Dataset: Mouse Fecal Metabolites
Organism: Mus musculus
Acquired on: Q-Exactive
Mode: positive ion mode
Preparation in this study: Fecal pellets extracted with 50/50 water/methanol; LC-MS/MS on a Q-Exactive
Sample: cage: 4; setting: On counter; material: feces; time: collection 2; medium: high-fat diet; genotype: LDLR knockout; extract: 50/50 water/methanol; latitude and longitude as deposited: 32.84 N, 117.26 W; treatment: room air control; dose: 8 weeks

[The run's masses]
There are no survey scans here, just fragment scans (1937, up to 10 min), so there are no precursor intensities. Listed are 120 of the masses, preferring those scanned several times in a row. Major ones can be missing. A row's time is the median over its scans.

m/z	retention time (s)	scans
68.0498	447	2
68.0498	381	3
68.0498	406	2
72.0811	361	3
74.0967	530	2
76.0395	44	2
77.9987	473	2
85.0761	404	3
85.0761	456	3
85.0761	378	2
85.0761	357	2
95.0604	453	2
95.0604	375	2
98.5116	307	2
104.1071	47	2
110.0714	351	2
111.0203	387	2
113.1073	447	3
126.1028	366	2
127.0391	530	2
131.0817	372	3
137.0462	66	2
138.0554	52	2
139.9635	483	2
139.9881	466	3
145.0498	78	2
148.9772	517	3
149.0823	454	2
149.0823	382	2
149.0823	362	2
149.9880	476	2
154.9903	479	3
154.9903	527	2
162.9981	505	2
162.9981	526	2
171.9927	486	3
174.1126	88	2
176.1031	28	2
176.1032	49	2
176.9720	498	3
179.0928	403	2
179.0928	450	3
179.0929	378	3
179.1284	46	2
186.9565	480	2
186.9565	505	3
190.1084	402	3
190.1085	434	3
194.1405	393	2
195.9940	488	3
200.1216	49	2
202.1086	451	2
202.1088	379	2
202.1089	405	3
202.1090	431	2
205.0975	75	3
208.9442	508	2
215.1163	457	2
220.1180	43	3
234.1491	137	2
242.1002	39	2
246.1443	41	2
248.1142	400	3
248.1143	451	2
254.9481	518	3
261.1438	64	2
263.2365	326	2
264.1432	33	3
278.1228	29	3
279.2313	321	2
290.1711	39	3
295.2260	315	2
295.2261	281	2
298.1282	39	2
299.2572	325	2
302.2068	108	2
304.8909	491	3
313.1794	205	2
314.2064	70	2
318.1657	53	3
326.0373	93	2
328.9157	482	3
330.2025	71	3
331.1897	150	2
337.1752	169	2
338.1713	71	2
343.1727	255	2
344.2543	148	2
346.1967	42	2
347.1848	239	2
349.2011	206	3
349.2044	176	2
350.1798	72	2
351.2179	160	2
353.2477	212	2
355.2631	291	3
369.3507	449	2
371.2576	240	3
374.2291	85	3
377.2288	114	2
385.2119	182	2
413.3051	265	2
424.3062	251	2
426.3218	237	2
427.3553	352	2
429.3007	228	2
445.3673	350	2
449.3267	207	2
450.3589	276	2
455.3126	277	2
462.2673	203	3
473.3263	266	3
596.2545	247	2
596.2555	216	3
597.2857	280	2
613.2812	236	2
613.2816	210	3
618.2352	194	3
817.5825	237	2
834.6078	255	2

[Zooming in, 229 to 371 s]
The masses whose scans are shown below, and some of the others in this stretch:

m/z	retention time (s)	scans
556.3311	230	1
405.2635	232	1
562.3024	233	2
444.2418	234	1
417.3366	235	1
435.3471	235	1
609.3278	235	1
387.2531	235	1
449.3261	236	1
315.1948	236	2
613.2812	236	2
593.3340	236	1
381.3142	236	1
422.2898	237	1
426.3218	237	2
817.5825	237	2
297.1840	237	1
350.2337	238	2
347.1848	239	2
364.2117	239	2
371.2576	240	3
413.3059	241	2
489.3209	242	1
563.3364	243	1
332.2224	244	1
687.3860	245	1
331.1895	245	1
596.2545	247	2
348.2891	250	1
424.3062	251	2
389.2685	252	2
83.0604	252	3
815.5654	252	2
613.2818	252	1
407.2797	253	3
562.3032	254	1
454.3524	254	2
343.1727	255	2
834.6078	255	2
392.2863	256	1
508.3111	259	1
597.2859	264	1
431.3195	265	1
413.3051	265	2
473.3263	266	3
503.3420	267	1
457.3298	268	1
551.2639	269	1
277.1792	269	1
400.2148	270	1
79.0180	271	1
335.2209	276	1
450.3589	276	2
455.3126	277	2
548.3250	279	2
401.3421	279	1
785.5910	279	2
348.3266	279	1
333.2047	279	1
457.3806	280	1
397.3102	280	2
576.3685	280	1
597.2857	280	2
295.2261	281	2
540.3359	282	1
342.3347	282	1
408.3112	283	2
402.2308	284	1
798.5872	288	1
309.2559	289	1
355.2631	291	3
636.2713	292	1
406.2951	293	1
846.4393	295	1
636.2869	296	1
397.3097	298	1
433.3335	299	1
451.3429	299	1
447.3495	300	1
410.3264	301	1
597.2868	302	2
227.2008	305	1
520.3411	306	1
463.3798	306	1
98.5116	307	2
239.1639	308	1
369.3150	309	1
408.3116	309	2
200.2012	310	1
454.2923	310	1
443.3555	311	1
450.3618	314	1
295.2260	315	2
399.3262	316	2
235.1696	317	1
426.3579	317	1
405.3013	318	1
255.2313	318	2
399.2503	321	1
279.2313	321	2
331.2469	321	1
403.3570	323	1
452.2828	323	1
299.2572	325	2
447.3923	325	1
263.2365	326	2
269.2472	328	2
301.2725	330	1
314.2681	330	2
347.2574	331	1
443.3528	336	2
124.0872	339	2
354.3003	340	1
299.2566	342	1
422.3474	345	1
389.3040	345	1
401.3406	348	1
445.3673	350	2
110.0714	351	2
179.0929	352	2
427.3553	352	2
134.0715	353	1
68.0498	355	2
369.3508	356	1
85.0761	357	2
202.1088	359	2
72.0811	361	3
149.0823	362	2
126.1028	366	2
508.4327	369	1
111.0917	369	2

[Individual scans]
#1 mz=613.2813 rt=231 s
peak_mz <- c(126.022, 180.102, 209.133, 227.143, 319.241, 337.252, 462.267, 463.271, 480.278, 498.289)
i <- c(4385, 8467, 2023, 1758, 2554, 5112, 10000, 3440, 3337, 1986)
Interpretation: [M+NH4]+ of C26H45NO10S2; a weak lead is 3-Sulfocholyltaurine, CC(CCC(=O)NCCS(=O)(=O)O)C1CCC2C3C(O)CC4CC(OS(=O)(=O)O)CCC4(C)C3CC(O)C12C or something close to it. (p = 0.52).
Fragment ions: 498.289 = C23H48NO6S2+; 227.143 = C16H19O+; 180.102 = C10H14NO2+; 126.022 = C2H8NO3S+
Chance of each structure for C26H45NO10S2 [M+NH4]+: 3-Sulfocholyltaurine, CC(CCC(=O)NCCS(=O)(=O)O)C1CCC2C3C(O)CC4CC(OS(=O)(=O)O)CCC4(C)C3CC(O)C12C (0.28); CC(CCC(=O)NCCS(=O)(=O)O)C1CCC2C3C(OS(=O)(=O)O)CC4CC(O)CCC4(C)C3CC(O)C12C (0.14); CC(CCC(=O)NCCS(=O)(=O)O)C1CCC2C3C(O)CC4CC(O)CCC4(C)C3CC(OS(=O)(=O)O)C12C (in silico) (0.03); not listed (0.55)

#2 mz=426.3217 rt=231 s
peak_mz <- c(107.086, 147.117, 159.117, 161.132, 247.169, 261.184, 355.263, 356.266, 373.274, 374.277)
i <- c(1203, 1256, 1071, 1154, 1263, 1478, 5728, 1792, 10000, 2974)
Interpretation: C24H40O5, [M+NH4]+: cholic acid or an isomer (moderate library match). C1C(O)CCC2(C)C1CC(O)C1C2CC(O)C2(C)C(C(C)CCC(=O)O)CCC12.
Fragment ions: 373.274 = C24H37O3+; 355.263 = C24H35O2+; 161.132 = C12H17+; 159.117 = C12H15+; 147.117 = C11H15+; 107.086 = C8H11+

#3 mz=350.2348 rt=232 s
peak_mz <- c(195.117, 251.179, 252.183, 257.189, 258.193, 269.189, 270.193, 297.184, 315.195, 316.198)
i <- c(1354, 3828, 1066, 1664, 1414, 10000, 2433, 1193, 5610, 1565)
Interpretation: [M+NH4]+ of C20H28O4; a weak lead is CC(C)(O)c1ccc2c(c1)C(O)CC1C(C)(C(=O)O)CCCC21C or something close to it. (p = 0.63).
Fragment ions: 315.195 = C20H27O3+; 297.184 = C20H25O2+; 269.189 = C19H25O+; 257.189 = C18H25O+; 251.179 = C19H23+
Chance of each structure for C20H28O4 [M+NH4]+: CC(C)(O)c1ccc2c(c1)C(O)CC1C(C)(C(=O)O)CCCC21C (0.27); CC(CO)c1ccc2c(c1)C(O)CC1C(C)(C(=O)O)CCCC21C (0.12); 1beta,7beta-Dihydroxydehydroabietic acid, CC(C)c1ccc2c(c1)C(O)CC1C(C)(C(=O)O)CCC(O)C21C (0.05); CC(C)(O)c1ccc2c(c1)CCC1C(C)(C(=O)O)CCC(O)C21C (0.03); CC(O)(CO)c1ccc2c(c1)CCC1C(C)(C(=O)O)CCCC21C (0.03); not listed (0.50)

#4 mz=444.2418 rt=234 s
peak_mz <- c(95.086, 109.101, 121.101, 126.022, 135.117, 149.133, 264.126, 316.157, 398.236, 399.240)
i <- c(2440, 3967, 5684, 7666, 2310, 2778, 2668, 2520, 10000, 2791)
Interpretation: Ion C22H38NO6S+, likely [M+H]+ of C22H37NO6S; structure open. (p = 0.86).
Fragment ions: 398.236 = C21H36NO4S+; 316.157 = C15H26NO4S+; 264.126 = C11H22NO4S+; 149.133 = C11H17+; 135.117 = C10H15+; 126.022 = C2H8NO3S+; 121.101 = C9H13+; 109.101 = C8H13+; 95.086 = C7H11+

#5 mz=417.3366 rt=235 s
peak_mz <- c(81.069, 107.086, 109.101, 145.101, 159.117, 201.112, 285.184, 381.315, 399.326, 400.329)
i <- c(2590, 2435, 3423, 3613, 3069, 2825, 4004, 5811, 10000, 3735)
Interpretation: Ion formula C27H45O3+; adduct and structure open. (p = 1.00). Class: Steroids and steroid derivatives.
Fragment ions: 399.326 = C27H43O2+; 381.315 = C27H41O+; 159.117 = C12H15+; 145.101 = C11H13+; 109.101 = C8H13+; 107.086 = C8H11+; 81.069 = C6H9+

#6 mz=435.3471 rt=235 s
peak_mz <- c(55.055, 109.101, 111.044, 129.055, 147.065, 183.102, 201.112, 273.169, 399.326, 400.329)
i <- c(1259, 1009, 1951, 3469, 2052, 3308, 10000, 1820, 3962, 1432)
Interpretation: Ion formula C27H47O4+; adduct and structure open. (p = 0.99).
Fragment ions: 399.326 = C27H43O2+; 201.112 = C10H17O4+; 183.102 = C10H15O3+; 147.065 = C6H11O4+; 129.055 = C6H9O3+; 111.044 = C6H7O2+; 109.101 = C8H13+; 55.055 = C4H7+

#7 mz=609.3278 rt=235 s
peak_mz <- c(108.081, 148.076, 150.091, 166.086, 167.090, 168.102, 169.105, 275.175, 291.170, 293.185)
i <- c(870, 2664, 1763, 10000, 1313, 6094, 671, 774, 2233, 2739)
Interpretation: Ion formula C33H45N4O7+; adduct and structure open. (p = 0.96).
Fragment ions: 293.185 = C16H25N2O3+; 291.170 = C16H23N2O3+; 275.175 = C16H23N2O2+; 168.102 = C9H14NO2+; 166.086 = C9H12NO2+; 150.091 = C9H12NO+; 148.076 = C9H10NO+; 108.081 = C7H10N+

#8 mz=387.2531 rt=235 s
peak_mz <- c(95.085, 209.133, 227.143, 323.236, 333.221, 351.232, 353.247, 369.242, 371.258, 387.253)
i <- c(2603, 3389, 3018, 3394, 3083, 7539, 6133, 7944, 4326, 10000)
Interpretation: Level 3: related to the [M+H-2H2O]+ ion of 3alpha,6beta,7beta,12alpha-Tetrahydroxy-5beta-cholan-24-oic Acid, CC(CCC(=O)O)C1CCC2C3C(O)C(O)C4CC(O)CCC4(C)C3CC(O)C12C, with -H2 (-2.0157 Da). Ion formula C24H35O4+. The formula is firmer than the structure.
Fragment ions: 387.253 = C24H35O4+ precursor; 369.242 = C24H33O3+; 351.232 = C24H31O2+; 333.221 = C24H29O+; 323.236 = C23H31O+; 227.143 = C16H19O+; 209.133 = C16H17+; 95.085 = C7H11+

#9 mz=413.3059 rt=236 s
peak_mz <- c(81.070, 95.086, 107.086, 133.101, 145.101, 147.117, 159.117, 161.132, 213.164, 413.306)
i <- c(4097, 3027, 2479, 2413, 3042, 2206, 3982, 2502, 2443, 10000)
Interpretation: Ion formula C27H41O3+; adduct and structure open. Possibly formed in the source. (p = 1.00).
Fragment ions: 413.306 = C27H41O3+ precursor; 213.164 = C16H21+; 161.132 = C12H17+; 159.117 = C12H15+; 147.117 = C11H15+; 145.101 = C11H13+; 133.101 = C10H13+; 107.086 = C8H11+; 95.086 = C7H11+; 81.070 = C6H9+

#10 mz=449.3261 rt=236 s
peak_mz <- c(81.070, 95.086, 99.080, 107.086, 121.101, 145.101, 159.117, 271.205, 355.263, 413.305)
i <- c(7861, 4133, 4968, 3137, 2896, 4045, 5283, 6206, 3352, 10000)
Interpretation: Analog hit: cholic acid | CC(CCC(=O)O)C1CCC2C3C(O)CC4CC(O)CCC4(C)C3CC(O)C12C | [M+H-H2O]+ | delta +58.0419 | +C3H6O. That gives C27H45O5+. The link is tentative.
Fragment ions: 413.305 = C27H41O3+; 355.263 = C24H35O2+; 271.205 = C19H27O+; 159.117 = C12H15+; 145.101 = C11H13+; 121.101 = C9H13+; 107.086 = C8H11+; 95.086 = C7H11+; 81.070 = C6H9+

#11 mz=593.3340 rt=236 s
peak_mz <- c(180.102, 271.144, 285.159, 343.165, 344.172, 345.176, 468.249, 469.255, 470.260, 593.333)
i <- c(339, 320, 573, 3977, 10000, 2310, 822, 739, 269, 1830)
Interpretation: Ion C33H45N4O6+, likely [M+H]+ of C33H44N4O6; structure open. (p = 0.74).
Fragment ions: 593.333 = C33H45N4O6+ precursor; 469.255 = C28H37O6+; 468.249 = C26H34N3O5+; 344.172 = C19H24N2O4+•; 343.165 = C19H23N2O4+; 285.159 = C17H21N2O2+
Chance of each structure for C33H44N4O6 [M+H]+: CCC1=C(C)C(Cc2[nH]c(C=C3N=C(CC4NC(=O)C(C)C4CC)C(C)=C3CCC(=O)O)c(CCC(=O)O)c2C)NC1=O (in silico) (0.16); not listed (0.84)

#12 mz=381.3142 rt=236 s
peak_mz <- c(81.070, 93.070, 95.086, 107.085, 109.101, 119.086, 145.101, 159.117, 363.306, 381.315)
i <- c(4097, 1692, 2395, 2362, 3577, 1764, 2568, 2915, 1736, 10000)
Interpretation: Ion formula C27H41O+; adduct and structure open. Possibly formed in the source. (p = 1.00).
Fragment ions: 381.315 = C27H41O+ precursor; 363.306 = C27H39+; 159.117 = C12H15+; 145.101 = C11H13+; 119.086 = C9H11+; 109.101 = C8H13+; 107.085 = C8H11+; 95.086 = C7H11+; 93.070 = C7H9+; 81.070 = C6H9+

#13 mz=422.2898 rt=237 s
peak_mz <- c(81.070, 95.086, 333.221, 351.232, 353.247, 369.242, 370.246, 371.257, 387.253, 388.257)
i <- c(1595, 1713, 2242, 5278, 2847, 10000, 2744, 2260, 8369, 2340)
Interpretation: Ion C24H40NO5+, likely [M+NH4]+ of C24H36O5; structure open. (p = 0.92). Class: Steroids and steroid derivatives.
Fragment ions: 387.253 = C24H35O4+; 369.242 = C24H33O3+; 351.232 = C24H31O2+; 333.221 = C24H29O+; 95.086 = C7H11+; 81.070 = C6H9+
Chance of each structure for C24H36O5 [M+NH4]+: 3a-7,12-diketo-cholanic-acid, CC(CCC(=O)O)C1CCC2C3C(=O)CC4CC(O)CCC4(C)C3CC(=O)C12C (0.26); 3alpha,12alpha-Dihydroxy-6-oxo-5beta-chol-7-en-24-oic Acid, CC(CCC(=O)O)C1CCC2C3=CC(=O)C4CC(O)CCC4(C)C3CC(O)C21C (0.09); not listed (0.65)

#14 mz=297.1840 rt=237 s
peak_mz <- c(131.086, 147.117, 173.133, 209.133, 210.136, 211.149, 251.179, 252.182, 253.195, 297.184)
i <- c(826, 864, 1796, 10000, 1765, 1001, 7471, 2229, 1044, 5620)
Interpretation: Comes out with scan 3, and together they fit one molecule, C20H28O4, as [M+NH4]+ there and [M+H-2H2O]+ here. That would make the ion C20H25O2+.
Fragment ions: 297.184 = C20H25O2+ precursor; 253.195 = C19H25+; 251.179 = C19H23+; 211.149 = C16H19+; 209.133 = C16H17+; 173.133 = C13H17+; 147.117 = C11H15+; 131.086 = C10H11+
Chance of each structure for C20H24O2 [M+H]+: CC(C)c1ccc2c(c1)CCC1C3=C(CCC21C)C(=O)OC3 (0.44); not listed (0.56)

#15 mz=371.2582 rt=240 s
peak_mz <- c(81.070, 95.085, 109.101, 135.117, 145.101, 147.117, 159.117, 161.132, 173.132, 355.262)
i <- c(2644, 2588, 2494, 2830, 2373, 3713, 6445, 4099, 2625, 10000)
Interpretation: Ion formula C24H35O3+; adduct and structure open. (p = 0.96).
Fragment ions: 173.132 = C13H17+; 161.132 = C12H17+; 159.117 = C12H15+; 147.117 = C11H15+; 145.101 = C11H13+; 135.117 = C10H15+; 109.101 = C8H13+; 95.085 = C7H11+; 81.070 = C6H9+
Chance of each structure for C24H38O5 [M+H-2H2O]+: CC(CCC(=O)O)C1CCC2C3C(O)C(=O)C4CC(O)CCC4(C)C3CCC12C (0.10); not listed (0.90)

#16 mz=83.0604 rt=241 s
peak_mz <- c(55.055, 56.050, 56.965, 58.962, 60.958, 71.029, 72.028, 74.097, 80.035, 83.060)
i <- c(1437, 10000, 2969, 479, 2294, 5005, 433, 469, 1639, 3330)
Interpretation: Ion formula C4H7N2+; adduct and structure open. This scan alone may not settle the call.

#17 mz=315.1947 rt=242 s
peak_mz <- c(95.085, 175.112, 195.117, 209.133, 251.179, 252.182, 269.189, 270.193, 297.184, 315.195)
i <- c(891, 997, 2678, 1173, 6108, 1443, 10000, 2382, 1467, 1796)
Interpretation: Ion formula C20H27O3+; adduct and structure open. (p = 1.00).
Fragment ions: 315.195 = C20H27O3+ precursor; 297.184 = C20H25O2+; 269.189 = C19H25O+; 251.179 = C19H23+; 209.133 = C16H17+; 195.117 = C15H15+; 175.112 = C12H15O+; 95.085 = C7H11+

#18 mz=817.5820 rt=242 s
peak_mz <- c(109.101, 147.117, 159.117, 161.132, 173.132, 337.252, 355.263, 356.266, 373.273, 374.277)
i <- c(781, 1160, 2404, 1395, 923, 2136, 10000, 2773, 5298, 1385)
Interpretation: Comes out with scan 2, and the two masses fit one molecule, C24H40O5, as [M+NH4]+ there and [2M+H]+ here. The ion is then C48H81O10+.
Fragment ions: 373.273 = C24H37O3+; 355.263 = C24H35O2+; 337.252 = C24H33O+; 173.132 = C13H17+; 161.132 = C12H17+; 159.117 = C12H15+; 147.117 = C11H15+; 109.101 = C8H13+

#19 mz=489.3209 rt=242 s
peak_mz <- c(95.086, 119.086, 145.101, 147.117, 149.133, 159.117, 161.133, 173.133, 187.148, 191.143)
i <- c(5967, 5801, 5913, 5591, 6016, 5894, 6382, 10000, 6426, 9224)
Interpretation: Ion C29H45O6+, likely [M+H]+ of C29H44O6; structure open. (p = 0.90).
Fragment ions: 191.143 = C13H19O+; 187.148 = C14H19+; 173.133 = C13H17+; 161.133 = C12H17+; 159.117 = C12H15+; 149.133 = C11H17+; 147.117 = C11H15+; 145.101 = C11H13+; 119.086 = C9H11+; 95.086 = C7H11+
Chance of each structure for C29H44O6 [M+H]+: CC1(C)CCC2(C(=O)O)CCC3=C(CCC4C3(C)CCC3C4(C)CC(O)C(O)C3(C)C(=O)O)C2C1 (0.15); not listed (0.85)

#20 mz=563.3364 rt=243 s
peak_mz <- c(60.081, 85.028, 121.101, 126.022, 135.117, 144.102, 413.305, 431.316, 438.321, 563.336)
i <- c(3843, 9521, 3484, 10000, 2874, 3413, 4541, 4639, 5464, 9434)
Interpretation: Ion C27H51N2O8S+, likely [M+H]+ of C27H50N2O8S; structure open. (p = 0.94).
Fragment ions: 563.336 = C27H51N2O8S+ precursor; 438.321 = C25H44NO5+; 144.102 = C7H14NO2+; 135.117 = C10H15+; 126.022 = C2H8NO3S+; 121.101 = C9H13+; 85.028 = C4H5O2+; 60.081 = C3H10N+
Chance of each structure for C27H50N2O8S [M+H]+: C[N+](C)(C)CC(CC(=O)[O-])OC(=O)CCCCCCCC=CCCCCCCCC(=O)NCCS(=O)(=O)O (in silico) (0.19); not listed (0.81)

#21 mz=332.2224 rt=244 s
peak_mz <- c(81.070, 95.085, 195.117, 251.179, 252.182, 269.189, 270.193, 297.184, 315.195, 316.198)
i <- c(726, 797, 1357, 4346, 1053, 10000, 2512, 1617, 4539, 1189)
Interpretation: Ion C20H30NO3+, likely [M+NH4]+ of C20H26O3; structure open. (p = 0.94).
Fragment ions: 315.195 = C20H27O3+; 297.184 = C20H25O2+; 269.189 = C19H25O+; 251.179 = C19H23+; 95.085 = C7H11+; 81.070 = C6H9+

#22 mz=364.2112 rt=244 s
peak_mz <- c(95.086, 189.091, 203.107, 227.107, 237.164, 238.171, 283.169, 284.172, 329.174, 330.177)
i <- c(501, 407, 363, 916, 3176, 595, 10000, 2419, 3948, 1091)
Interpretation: Ion C20H30NO5+, likely [M+NH4]+ of C20H26O5; structure open. (p = 0.97).
Fragment ions: 329.174 = C20H25O4+; 283.169 = C19H23O2+; 237.164 = C18H21+; 189.091 = C12H13O2+; 95.086 = C7H11+
Chance of each structure for C20H26O5 [M+NH4]+: CC(C(=O)O)c1ccc2c(c1)C(O)CC1C(C)(C(=O)O)CCCC21C (in silico) (0.08); CC(CO)c1ccc2c(c1)C(=O)CC1C(C)(C(=O)O)CCC(O)C21C (0.05); not listed (0.87)

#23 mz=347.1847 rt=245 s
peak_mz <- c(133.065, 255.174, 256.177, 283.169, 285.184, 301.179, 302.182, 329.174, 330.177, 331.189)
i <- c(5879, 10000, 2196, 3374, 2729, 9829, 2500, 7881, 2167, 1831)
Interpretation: Ion formula C20H27O5+; adduct and structure open. (p = 1.00).
Fragment ions: 329.174 = C20H25O4+; 301.179 = C19H25O3+; 285.184 = C19H25O2+; 283.169 = C19H23O2+; 255.174 = C18H23O+; 133.065 = C9H9O+

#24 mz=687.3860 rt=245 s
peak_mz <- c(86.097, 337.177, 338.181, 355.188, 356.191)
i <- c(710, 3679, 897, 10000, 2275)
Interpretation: Ion formula C40H56NaO8+; adduct and structure open. (p = 0.96).
Fragment ions: 355.188 = C20H28NaO4+; 337.177 = C20H26NaO3+

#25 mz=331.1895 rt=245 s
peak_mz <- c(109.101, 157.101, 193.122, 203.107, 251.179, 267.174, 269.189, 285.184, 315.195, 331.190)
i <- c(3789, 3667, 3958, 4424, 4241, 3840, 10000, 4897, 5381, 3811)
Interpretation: Ion formula C20H27O4+; adduct and structure open. (p = 1.00). Class: Prenol lipids.
Fragment ions: 331.190 = C20H27O4+ precursor; 285.184 = C19H25O2+; 269.189 = C19H25O+; 267.174 = C19H23O+; 251.179 = C19H23+; 203.107 = C13H15O2+; 193.122 = C12H17O2+; 157.101 = C12H13+; 109.101 = C8H13+

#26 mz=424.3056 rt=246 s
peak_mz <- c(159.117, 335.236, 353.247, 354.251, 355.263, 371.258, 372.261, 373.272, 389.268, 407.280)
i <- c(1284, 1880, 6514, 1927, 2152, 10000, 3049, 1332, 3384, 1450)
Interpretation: Likely 3-alpha-7-beta-12-keto, CC(CCC(=O)O)C1CCC2C3C(O)CC4CC(O)CCC4(C)C3CC(=O)C12C or a close isomer (C24H38O5, [M+NH4]+). (p = 0.84).
Fragment ions: 407.280 = C24H39O5+; 389.268 = C24H37O4+; 371.258 = C24H35O3+; 353.247 = C24H33O2+; 335.236 = C24H31O+; 159.117 = C12H15+
Chance of each structure for C24H38O5 [M+NH4]+: 3-alpha-7-beta-12-keto, CC(CCC(=O)O)C1CCC2C3C(O)CC4CC(O)CCC4(C)C3CC(=O)C12C (0.46); CC(CCC(=O)O)C1CCC2C3C(=O)C(O)C4CC(O)CCC4(C)C3CCC12C (0.05); 3alpha,12beta-Dihydroxy-11-oxo-5beta-cholan-24-oic Acid, CC(CCC(=O)O)C1CCC2C3CCC4CC(O)CCC4(C)C3C(=O)C(O)C12C (0.04); CC(CCC(=O)O)C1CCC2C3OC(=O)CC4CC(O)CCC4(C)C3CCC12C (0.03); CC(CCC(=O)O)C1CC(=O)C2C3CCC4CC(O)CCC4(C)C3CC(O)C12C (0.03); not listed (0.39)

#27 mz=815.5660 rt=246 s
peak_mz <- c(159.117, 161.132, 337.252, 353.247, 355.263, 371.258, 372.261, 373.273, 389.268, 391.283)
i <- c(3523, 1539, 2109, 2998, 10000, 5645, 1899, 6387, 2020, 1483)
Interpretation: Low-mass fragments fit 161.132 C12H17+, 159.117 C12H15+. No formula scored well. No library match.

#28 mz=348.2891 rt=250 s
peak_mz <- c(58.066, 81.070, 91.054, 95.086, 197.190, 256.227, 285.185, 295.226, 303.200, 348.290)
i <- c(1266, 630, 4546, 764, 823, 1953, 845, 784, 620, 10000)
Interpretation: Best ion formula, uncertain: C22H38NO2+. (p = 0.84).
Fragment ions: 348.290 = C22H38NO2+ precursor; 256.227 = C15H30NO2+; 197.190 = C13H25O+; 95.086 = C7H11+; 91.054 = C7H7+; 81.070 = C6H9+; 58.066 = C3H8N+

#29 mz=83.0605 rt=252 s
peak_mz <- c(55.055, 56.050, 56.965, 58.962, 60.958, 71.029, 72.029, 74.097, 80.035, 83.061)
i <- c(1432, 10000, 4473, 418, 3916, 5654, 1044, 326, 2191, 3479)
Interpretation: Ion formula C4H7N2+; adduct and structure open. This scan alone may not settle the call. Much of the strong signal is not assigned to this ion.

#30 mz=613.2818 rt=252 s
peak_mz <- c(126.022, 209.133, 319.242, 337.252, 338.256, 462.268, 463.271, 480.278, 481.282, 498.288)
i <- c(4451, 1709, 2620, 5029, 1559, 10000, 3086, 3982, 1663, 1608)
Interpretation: [M+NH4]+ of C26H45NO10S2; a weak lead is 3-Sulfocholyltaurine, CC(CCC(=O)NCCS(=O)(=O)O)C1CCC2C3C(O)CC4CC(OS(=O)(=O)O)CCC4(C)C3CC(O)C12C or something close to it. (p = 0.52). Class: Steroids and steroid derivatives.
Fragment ions: 126.022 = C2H8NO3S+
Chance of each structure for C26H45NO10S2 [M+NH4]+: 3-Sulfocholyltaurine, CC(CCC(=O)NCCS(=O)(=O)O)C1CCC2C3C(O)CC4CC(OS(=O)(=O)O)CCC4(C)C3CC(O)C12C (0.28); CC(CCC(=O)NCCS(=O)(=O)O)C1CCC2C3C(OS(=O)(=O)O)CC4CC(O)CCC4(C)C3CC(O)C12C (0.14); CC(CCC(=O)NCCS(=O)(=O)O)C1CCC2C3C(O)CC4CC(O)CCC4(C)C3CC(OS(=O)(=O)O)C12C (in silico) (0.03); not listed (0.55)

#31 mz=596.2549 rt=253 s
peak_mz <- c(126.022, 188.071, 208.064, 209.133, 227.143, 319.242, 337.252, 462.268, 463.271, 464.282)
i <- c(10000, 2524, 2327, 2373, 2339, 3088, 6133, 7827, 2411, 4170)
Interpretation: [M+H]+ of C26H45NO10S2; a weak lead is 3-Sulfocholyltaurine, CC(CCC(=O)NCCS(=O)(=O)O)C1CCC2C3C(O)CC4CC(OS(=O)(=O)O)CCC4(C)C3CC(O)C12C or something close to it. (p = 0.52). Class: Steroids and steroid derivatives.
Fragment ions: 464.282 = C22H42NO9+; 337.252 = C24H33O+; 319.242 = C24H31+; 227.143 = C16H19O+; 209.133 = C16H17+; 208.064 = C7H14NO4S+; 188.071 = C11H10NO2+; 126.022 = C2H8NO3S+
Chance of each structure for C26H45NO10S2 [M+H]+: 3-Sulfocholyltaurine, CC(CCC(=O)NCCS(=O)(=O)O)C1CCC2C3C(O)CC4CC(OS(=O)(=O)O)CCC4(C)C3CC(O)C12C (0.18); CC(CCC(=O)NCCS(=O)(=O)O)C1CCC2C3C(OS(=O)(=O)O)CC4CC(O)CCC4(C)C3CC(O)C12C (0.09); CC(CCC(=O)NCCS(=O)(=O)O)C1CCC2C3C(OS(=O)(=O)O)C(O)C4CC(O)CCC4(C)C3CCC12C (0.05); not listed (0.68)

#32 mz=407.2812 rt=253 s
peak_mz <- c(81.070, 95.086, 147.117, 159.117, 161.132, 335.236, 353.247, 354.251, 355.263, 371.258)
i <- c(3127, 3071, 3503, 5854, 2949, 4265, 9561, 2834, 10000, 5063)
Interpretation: Appears at about the same time as scan 26, and together they fit one molecule, C24H38O5, as [M+NH4]+ there and [M+H]+ here. The ion is then C24H39O5+.
Fragment ions: 371.258 = C24H35O3+; 353.247 = C24H33O2+; 335.236 = C24H31O+; 161.132 = C12H17+; 159.117 = C12H15+; 147.117 = C11H15+; 95.086 = C7H11+; 81.070 = C6H9+

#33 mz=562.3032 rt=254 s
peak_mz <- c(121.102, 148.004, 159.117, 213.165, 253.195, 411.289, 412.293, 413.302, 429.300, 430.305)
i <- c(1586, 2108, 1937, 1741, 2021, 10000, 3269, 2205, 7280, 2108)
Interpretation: Ion formula C27H48NO9S+; adduct and structure open.

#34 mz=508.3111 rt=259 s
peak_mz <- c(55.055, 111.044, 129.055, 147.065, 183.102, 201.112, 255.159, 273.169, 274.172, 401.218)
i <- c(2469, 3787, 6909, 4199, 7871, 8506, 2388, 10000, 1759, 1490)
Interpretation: Ion C24H46NO10+, likely [M+NH4]+ of C24H42O10; structure open. (p = 0.94).
Fragment ions: 273.169 = C14H25O5+; 255.159 = C14H23O4+; 201.112 = C10H17O4+; 183.102 = C10H15O3+; 147.065 = C6H11O4+; 129.055 = C6H9O3+; 111.044 = C6H7O2+; 55.055 = C4H7+
Chance of each structure for C24H42O10 [M+NH4]+: O=C(CCCCC(=O)OCCCCOC(=O)CCCCC(=O)OCCCCO)OCCCCO (0.26); not listed (0.74)

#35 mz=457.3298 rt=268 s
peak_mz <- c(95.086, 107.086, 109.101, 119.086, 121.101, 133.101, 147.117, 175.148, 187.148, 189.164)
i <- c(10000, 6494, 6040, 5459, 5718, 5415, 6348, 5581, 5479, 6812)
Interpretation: Level 3: related to the [M+H]+ ion of a known compound, CC(=CCCC(C)C1CCC2(C)C3=CCC4C(C)(C)C(=O)CCC4(C)C3CCC12C)C(=O)O, with +O -CH2 (+1.9793 Da). Formula C29H44O4, [M+H]+. The scaffold is a hypothesis.
Fragment ions: 189.164 = C14H21+; 187.148 = C14H19+; 175.148 = C13H19+; 147.117 = C11H15+; 133.101 = C10H13+; 121.101 = C9H13+; 119.086 = C9H11+; 109.101 = C8H13+; 107.086 = C8H11+; 95.086 = C7H11+

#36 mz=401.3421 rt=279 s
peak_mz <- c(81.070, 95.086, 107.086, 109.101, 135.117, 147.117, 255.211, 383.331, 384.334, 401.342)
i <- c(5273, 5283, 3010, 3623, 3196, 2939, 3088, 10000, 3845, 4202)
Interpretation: Tentative: 5beta-Cholestane-3alpha,7alpha,12alpha,26-tetrol (C27H48O4, [M+H-2H2O]+), CC(CO)CCCC(C)C1CCC2C3C(O)CC4CC(O)CCC4(C)C3CC(O)C12C, or a close isomer.
Fragment ions: 401.342 = C27H45O2+ precursor; 383.331 = C27H43O+; 255.211 = C19H27+; 147.117 = C11H15+; 135.117 = C10H15+; 109.101 = C8H13+; 107.086 = C8H11+; 95.086 = C7H11+

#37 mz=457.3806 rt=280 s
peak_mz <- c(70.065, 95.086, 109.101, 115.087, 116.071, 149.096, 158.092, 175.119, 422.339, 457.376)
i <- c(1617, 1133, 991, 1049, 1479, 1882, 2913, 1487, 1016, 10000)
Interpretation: Low-mass fragments fit 116.071 C5H10NO2+, 115.087 C5H11N2O+, 109.101 C8H13+, 95.086 C7H11+, 70.065 C4H8N+. No formula scored well. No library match.

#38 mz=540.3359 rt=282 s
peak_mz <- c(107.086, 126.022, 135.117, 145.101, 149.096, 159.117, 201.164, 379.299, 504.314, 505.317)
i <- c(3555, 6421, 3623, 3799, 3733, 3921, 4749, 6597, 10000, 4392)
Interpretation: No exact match. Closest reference: Taurodeoxycholic acid, CC(CCC(=O)NCCS(=O)(=O)O)C1CCC2C3CCC4CC(O)CCC4(C)C3CC(O)C12C ([M+H-H2O]+ 482.2935), shifted by +58.0419 (+C3H6O). Ion formula C29H50NO6S+. The link is tentative.
Fragment ions: 379.299 = C27H39O+; 201.164 = C15H21+; 159.117 = C12H15+; 149.096 = C10H13O+; 145.101 = C11H13+; 135.117 = C10H15+; 126.022 = C2H8NO3S+; 107.086 = C8H11+

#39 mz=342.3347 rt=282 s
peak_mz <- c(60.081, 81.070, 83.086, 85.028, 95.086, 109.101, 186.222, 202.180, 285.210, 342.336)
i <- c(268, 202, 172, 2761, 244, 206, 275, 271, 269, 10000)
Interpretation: Best ion formula, uncertain: C21H44NO2+. (p = 0.86).
Fragment ions: 342.336 = C21H44NO2+ precursor; 202.180 = C11H24NO2+; 186.222 = C12H28N+; 109.101 = C8H13+; 95.086 = C7H11+; 85.028 = C4H5O2+; 83.086 = C6H11+; 81.070 = C6H9+; 60.081 = C3H10N+

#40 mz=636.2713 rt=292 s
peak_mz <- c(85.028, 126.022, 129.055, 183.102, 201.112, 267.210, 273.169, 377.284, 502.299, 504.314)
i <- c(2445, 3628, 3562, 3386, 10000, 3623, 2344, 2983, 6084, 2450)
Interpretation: Low-mass fragments fit 85.028 C4H5O2+. Candidate ion formulas, none certain: C28H48NO11P2+ 0.19. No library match.

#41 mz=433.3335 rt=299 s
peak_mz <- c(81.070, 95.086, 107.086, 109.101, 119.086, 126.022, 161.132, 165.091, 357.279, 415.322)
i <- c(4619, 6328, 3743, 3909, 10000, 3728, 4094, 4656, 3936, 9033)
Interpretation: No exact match. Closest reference: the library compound, CCOC(=O)CCC(C)C1CCC2C3CCC4CC(O)CCC4(C)C3CC(O)C12C ([M+H-H2O]+ 403.3207), shifted by +30.0106 (+CH2O). That gives C27H45O4+. The link is tentative.
Fragment ions: 415.322 = C27H43O3+; 357.279 = C24H37O2+; 161.132 = C12H17+; 119.086 = C9H11+; 109.101 = C8H13+; 107.086 = C8H11+; 95.086 = C7H11+; 81.070 = C6H9+

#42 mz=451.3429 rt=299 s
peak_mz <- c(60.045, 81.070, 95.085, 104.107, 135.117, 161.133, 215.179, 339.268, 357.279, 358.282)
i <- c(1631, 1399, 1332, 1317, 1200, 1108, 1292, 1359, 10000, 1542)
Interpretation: [M+H]+ of C27H46O5; a weak lead is CC(CCC(=O)OCCCO)C1CCC2C3C(O)CC4CC(O)CCC4(C)C3CCC12C or something close to it. (p = 0.56).
Fragment ions: 357.279 = C24H37O2+; 339.268 = C24H35O+; 215.179 = C16H23+; 161.133 = C12H17+; 135.117 = C10H15+; 95.085 = C7H11+; 81.070 = C6H9+

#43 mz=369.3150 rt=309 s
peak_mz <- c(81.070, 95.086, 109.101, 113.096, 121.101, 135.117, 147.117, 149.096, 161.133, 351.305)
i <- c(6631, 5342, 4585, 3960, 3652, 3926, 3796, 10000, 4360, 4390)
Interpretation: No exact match. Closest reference: 24-oxocholesterol (LMST01010133), CC(C)C(=O)CCC(C)C1CCC2C3CC=C4CC(O)CCC4(C)C3CCC12C ([M+H-H2O]+ 383.3308), shifted by -14.0157 (-CH2). That gives C26H41O+. The scaffold is a hypothesis.
Fragment ions: 351.305 = C26H39+; 161.133 = C12H17+; 147.117 = C11H15+; 135.117 = C10H15+; 121.101 = C9H13+; 113.096 = C7H13O+; 109.101 = C8H13+; 95.086 = C7H11+; 81.070 = C6H9+

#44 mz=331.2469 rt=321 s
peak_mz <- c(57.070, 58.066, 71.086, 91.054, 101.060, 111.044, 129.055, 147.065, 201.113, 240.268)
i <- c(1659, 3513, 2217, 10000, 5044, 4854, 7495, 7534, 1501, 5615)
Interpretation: Best ion formula, uncertain: C18H35O5+. (p = 0.61).
Fragment ions: 201.113 = C10H17O4+; 147.065 = C6H11O4+; 129.055 = C6H9O3+; 111.044 = C6H7O2+; 101.060 = C5H9O2+; 91.054 = C7H7+; 71.086 = C5H11+; 57.070 = C4H9+

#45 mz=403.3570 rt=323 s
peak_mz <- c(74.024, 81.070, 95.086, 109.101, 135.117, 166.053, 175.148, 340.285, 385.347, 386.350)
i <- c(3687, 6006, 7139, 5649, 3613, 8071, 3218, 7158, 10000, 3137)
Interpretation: Ion formula C27H47O2+; adduct and structure open. (p = 0.99). Class: Steroids and steroid derivatives.
Fragment ions: 385.347 = C27H45O+; 175.148 = C13H19+; 135.117 = C10H15+; 109.101 = C8H13+; 95.086 = C7H11+; 81.070 = C6H9+
Chance of each structure for C27H46O2 [M+H]+: 26-hydroxycholesterol, CC(CO)CCCC(C)C1CCC2C3CC=C4CC(O)CCC4(C)C3CCC12C (0.32); cholest-5-ene-3beta,24-diol, CC(C)C(O)CCC(C)C1CCC2C3CC=C4CC(O)CCC4(C)C3CCC12C (0.08); 25-Hydroxycholesterol, CC(CCCC(C)(C)O)C1CCC2C3CC=C4CC(O)CCC4(C)C3CCC12C (0.07); CCCC(O)C(C)C1CCC2C3CC=C4CC(O)(CC)CCC4(C)C3CCC12C (0.07); CC(CCC(C)(C)O)C1CCC2C3CC=C4CC(C)(O)CCC4(C)C3CCC12C (0.06); not listed (0.40)

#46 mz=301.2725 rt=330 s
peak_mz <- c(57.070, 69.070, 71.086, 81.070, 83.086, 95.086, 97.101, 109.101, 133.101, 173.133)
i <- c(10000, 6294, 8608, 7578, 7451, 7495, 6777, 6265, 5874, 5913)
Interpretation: Ion C18H37O3+, likely [M+H]+ of C18H36O3; structure open. (p = 0.98). Class: Fatty Acyls.
Fragment ions: 133.101 = C10H13+; 109.101 = C8H13+; 97.101 = C7H13+; 95.086 = C7H11+; 83.086 = C6H11+; 81.070 = C6H9+; 71.086 = C5H11+; 69.070 = C5H9+; 57.070 = C4H9+
Chance of each structure for C18H36O3 [M+H]+: 7-hydroxyoctadecanoic acid, CCCCCCCCCCCC(O)CCCCCC(=O)O (0.12); 10(S)-Hydroxyoctadecanoic acid, CCCCCCCCC(O)CCCCCCCCC(=O)O (0.11); 9-hydroxy-octadecanoate, CCCCCCCCCC(O)CCCCCCCC(=O)O (0.08); 11-Hydroxystearic acid, CCCCCCCC(O)CCCCCCCCCC(=O)O (0.05); not listed (0.64)

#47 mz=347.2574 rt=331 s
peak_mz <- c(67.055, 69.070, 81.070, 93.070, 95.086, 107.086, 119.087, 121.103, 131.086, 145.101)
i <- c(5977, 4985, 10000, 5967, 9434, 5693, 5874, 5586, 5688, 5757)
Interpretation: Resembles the [M+H-H2O]+ spectrum of FA 20:4;O (m/z 303.2319); the precursor differs by +C2H4O. That gives C22H35O3+. The link is tentative.
Fragment ions: 145.101 = C11H13+; 131.086 = C10H11+; 107.086 = C8H11+; 95.086 = C7H11+; 93.070 = C7H9+; 81.070 = C6H9+; 69.070 = C5H9+; 67.055 = C5H7+

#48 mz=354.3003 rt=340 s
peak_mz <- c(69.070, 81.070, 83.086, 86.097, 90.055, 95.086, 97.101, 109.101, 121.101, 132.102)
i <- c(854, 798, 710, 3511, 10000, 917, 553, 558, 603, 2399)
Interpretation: Ion C21H40NO3+, likely [M+H]+ of C21H39NO3; structure open. (p = 0.81). Class: Carboxylic acids and derivatives.
Fragment ions: 132.102 = C6H14NO2+; 121.101 = C9H13+; 109.101 = C8H13+; 97.101 = C7H13+; 95.086 = C7H11+; 90.055 = C3H8NO2+; 86.097 = C5H12N+; 83.086 = C6H11+; 81.070 = C6H9+; 69.070 = C5H9+

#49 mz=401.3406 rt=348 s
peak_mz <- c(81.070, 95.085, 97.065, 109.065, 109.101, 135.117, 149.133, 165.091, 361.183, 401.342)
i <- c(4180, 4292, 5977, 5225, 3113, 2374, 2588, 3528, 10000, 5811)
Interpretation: Ion C27H45O2+, likely [M+H]+ of C27H44O2; structure open. This scan alone may not settle the call. (p = 0.90).
Fragment ions: 401.342 = C27H45O2+ precursor; 165.091 = C10H13O2+; 149.133 = C11H17+; 135.117 = C10H15+; 109.101 = C8H13+; 109.065 = C7H9O+; 97.065 = C6H9O+; 95.085 = C7H11+; 81.070 = C6H9+
Chance of each structure for C27H44O2 [M+H]+: CC(C)CC(O)CC(C)C1CCC2C3CCC4=CC(=O)CCC4(C)C3CCC12C (0.20); 3-oxocholest-4-en-26-ol, CC(CO)CCCC(C)C1CCC2C3CCC4=CC(=O)CCC4(C)C3CCC12C (0.07); CC(CCCC(C)(C)O)C1CCC2C3CC=C4CC(=O)CCC4(C)C3CCC12C (0.03); not listed (0.70)

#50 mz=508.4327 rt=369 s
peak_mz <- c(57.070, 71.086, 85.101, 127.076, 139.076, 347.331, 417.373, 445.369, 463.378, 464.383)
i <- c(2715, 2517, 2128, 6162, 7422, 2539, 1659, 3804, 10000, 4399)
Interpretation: Ion formula C31H58NO4+; adduct and structure open. (p = 0.98).
Fragment ions: 463.378 = C29H51O4+; 445.369 = C29H49O3+; 417.373 = C28H49O2+; 347.331 = C24H43O+; 139.076 = C8H11O2+; 127.076 = C7H11O2+; 85.101 = C6H13+; 71.086 = C5H11+; 57.070 = C4H9+

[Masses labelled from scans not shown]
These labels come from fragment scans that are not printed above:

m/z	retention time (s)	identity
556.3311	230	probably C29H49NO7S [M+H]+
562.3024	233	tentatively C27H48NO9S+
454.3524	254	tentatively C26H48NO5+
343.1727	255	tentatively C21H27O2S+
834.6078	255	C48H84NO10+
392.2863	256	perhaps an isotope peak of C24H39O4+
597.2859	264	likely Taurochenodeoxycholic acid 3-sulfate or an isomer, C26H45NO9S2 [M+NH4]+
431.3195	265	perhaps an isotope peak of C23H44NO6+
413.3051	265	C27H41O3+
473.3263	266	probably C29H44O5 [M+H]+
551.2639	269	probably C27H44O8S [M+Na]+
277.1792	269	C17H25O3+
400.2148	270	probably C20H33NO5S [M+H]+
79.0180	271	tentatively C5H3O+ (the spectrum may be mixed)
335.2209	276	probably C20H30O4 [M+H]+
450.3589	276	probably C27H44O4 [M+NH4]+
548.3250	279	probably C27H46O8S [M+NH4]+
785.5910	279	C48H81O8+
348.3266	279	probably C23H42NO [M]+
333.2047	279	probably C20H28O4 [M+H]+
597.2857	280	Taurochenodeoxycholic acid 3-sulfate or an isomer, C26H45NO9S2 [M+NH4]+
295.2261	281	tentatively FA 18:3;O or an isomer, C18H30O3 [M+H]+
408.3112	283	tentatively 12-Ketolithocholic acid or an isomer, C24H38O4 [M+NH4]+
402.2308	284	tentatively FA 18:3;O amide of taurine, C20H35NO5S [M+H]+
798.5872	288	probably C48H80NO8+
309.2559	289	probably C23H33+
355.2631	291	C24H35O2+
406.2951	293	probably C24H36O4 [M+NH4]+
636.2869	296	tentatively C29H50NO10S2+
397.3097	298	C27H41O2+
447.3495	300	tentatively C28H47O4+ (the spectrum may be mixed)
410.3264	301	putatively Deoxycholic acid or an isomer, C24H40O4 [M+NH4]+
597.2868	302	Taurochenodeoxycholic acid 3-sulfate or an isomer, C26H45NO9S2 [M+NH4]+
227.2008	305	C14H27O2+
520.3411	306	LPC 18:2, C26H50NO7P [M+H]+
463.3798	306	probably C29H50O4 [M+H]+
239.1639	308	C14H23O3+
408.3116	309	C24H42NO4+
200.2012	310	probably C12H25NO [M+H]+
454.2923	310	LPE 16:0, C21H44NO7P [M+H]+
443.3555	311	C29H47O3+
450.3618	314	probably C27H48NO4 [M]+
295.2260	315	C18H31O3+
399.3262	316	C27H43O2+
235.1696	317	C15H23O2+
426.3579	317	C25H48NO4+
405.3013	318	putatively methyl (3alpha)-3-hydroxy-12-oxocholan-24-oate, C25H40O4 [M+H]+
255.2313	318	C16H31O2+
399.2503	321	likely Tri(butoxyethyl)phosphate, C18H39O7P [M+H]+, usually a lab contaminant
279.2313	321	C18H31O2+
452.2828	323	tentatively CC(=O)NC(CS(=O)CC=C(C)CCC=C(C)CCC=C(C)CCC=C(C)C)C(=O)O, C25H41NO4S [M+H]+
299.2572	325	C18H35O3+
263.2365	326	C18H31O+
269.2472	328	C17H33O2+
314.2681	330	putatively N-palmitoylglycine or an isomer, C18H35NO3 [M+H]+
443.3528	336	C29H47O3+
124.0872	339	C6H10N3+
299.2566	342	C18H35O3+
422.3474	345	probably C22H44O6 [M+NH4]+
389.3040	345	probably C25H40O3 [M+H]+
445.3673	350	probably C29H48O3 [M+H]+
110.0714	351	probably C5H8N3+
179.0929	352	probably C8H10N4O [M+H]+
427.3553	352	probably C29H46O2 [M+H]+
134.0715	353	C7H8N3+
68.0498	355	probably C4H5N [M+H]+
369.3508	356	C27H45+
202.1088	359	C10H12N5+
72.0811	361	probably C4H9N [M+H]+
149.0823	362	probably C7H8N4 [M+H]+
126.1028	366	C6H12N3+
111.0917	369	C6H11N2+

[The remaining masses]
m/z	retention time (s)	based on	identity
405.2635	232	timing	probably [M+H]+ of the molecule that gives 422.2898 (C24H36O5)
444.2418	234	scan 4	probably C22H37NO6S [M+H]+
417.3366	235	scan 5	C27H45O3+
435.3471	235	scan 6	C27H47O4+
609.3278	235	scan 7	C33H45N4O7+
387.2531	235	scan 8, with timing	probably [M+H-H2O]+ of the molecule that gives 422.2898 (C24H36O5)
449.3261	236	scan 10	C27H45O5+
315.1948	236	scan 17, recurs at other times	C20H27O3+ (perhaps background, or a peak's tail)
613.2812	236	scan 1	tentatively 3-Sulfocholyltaurine or an isomer, C26H45NO10S2 [M+NH4]+
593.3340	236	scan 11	probably C33H44N4O6 [M+H]+
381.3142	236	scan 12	C27H41O+
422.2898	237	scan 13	probably C24H36O5 [M+NH4]+
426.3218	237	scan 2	tentatively cholic acid or an isomer, C24H40O5 [M+NH4]+
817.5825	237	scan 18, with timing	probably [2M+H]+ of the molecule that gives 426.3218 (tentatively cholic acid or an isomer)
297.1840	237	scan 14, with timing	probably [M+H-2H2O]+ of the molecule that gives 350.2337 (C20H28O4)
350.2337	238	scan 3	tentatively CC(C)(O)c1ccc2c(c1)C(O)CC1C(C)(C(=O)O)CCCC21C or an isomer, C20H28O4 [M+NH4]+
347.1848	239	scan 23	C20H27O5+
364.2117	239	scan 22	probably C20H26O5 [M+NH4]+
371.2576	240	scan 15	C24H35O3+
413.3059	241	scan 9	C27H41O3+
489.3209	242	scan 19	probably C29H44O6 [M+H]+
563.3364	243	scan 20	probably C27H50N2O8S [M+H]+
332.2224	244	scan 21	probably C20H26O3 [M+NH4]+
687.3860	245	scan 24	C40H56NaO8+
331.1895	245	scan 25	C20H27O4+
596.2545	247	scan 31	tentatively 3-Sulfocholyltaurine or an isomer, C26H45NO10S2 [M+H]+
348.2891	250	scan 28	tentatively C22H38NO2+
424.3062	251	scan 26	likely 3-alpha-7-beta-12-keto or an isomer, C24H38O5 [M+NH4]+
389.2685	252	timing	probably [M+H-H2O]+ of the molecule that gives 424.3062 (likely 3-alpha-7-beta-12-keto or an isomer)
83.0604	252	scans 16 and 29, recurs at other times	probably C4H7N2+ (perhaps background, or a peak's tail)
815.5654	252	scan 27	unknown
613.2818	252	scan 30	tentatively 3-Sulfocholyltaurine or an isomer, C26H45NO10S2 [M+NH4]+
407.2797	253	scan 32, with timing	probably [M+H]+ of the molecule that gives 424.3062 (likely 3-alpha-7-beta-12-keto or an isomer)
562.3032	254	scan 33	probably C27H48NO9S+
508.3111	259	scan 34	probably C24H42O10 [M+NH4]+
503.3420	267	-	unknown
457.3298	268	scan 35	probably C29H44O4 [M+H]+
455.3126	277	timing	probably [M+Na]+ of the molecule that gives 450.3589 (C27H44O4)
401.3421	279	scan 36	tentatively 5beta-Cholestane-3alpha,7alpha,12alpha,26-tetrol or an isomer, C27H48O4 [M+H-2H2O]+
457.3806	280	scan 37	unknown
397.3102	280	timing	probably [M+H-2H2O]+ of the molecule that gives 450.3589 (C27H44O4)
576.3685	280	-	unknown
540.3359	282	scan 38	C29H50NO6S+
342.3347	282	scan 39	tentatively C21H44NO2+
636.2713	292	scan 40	unknown
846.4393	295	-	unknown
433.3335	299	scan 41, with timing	probably [M+H-H2O]+ of the molecule that gives 451.3429 (C27H46O5)
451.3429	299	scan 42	tentatively CC(CCC(=O)OCCCO)C1CCC2C3C(O)CC4CC(O)CCC4(C)C3CCC12C or an isomer, C27H46O5 [M+H]+
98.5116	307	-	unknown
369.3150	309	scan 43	C26H41O+
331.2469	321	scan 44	tentatively C18H35O5+
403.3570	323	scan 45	C27H47O2+
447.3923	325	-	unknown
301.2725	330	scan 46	probably C18H36O3 [M+H]+
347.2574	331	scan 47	C22H35O3+
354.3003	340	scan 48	probably C21H39NO3 [M+H]+
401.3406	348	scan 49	probably C27H44O2 [M+H]+
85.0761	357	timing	probably [M+NH4]+ of the molecule that gives 68.0498 (C4H5N)
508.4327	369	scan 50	C31H58NO4+

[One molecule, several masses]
- At 237 s, 3 masses probably come from one molecule, C24H36O5: 422.2898 [M+NH4]+, 405.2635 [M+H]+ and 387.2531 [M+H-H2O]+.
- At 237 s, 2 masses probably come from one molecule, tentatively cholic acid or an isomer (C24H40O5): 426.3218 [M+NH4]+ and 817.5825 [2M+H]+.
- At 238 s, 2 masses probably come from one molecule, tentatively CC(C)(O)c1ccc2c(c1)C(O)CC1C(C)(C(=O)O)CCCC21C or an isomer (C20H28O4): 350.2337 [M+NH4]+ and 297.1840 [M+H-2H2O]+.
- At 251 s, 3 masses probably come from one molecule, likely 3-alpha-7-beta-12-keto or an isomer (C24H38O5): 424.3062 [M+NH4]+, 407.2797 [M+H]+ and 389.2685 [M+H-H2O]+.
- At 276 s, 3 masses probably come from one molecule, C27H44O4: 450.3589 [M+NH4]+, 455.3126 [M+Na]+ and 397.3102 [M+H-2H2O]+.
- At 299 s, 2 masses probably come from one molecule, tentatively CC(CCC(=O)OCCCO)C1CCC2C3C(O)CC4CC(O)CCC4(C)C3CCC12C or an isomer (C27H46O5): 451.3429 [M+H]+ and 433.3335 [M+H-H2O]+.
- At 355 s, 2 masses probably come from one molecule, C4H5N: 68.0498 [M+H]+ and 85.0761 [M+NH4]+.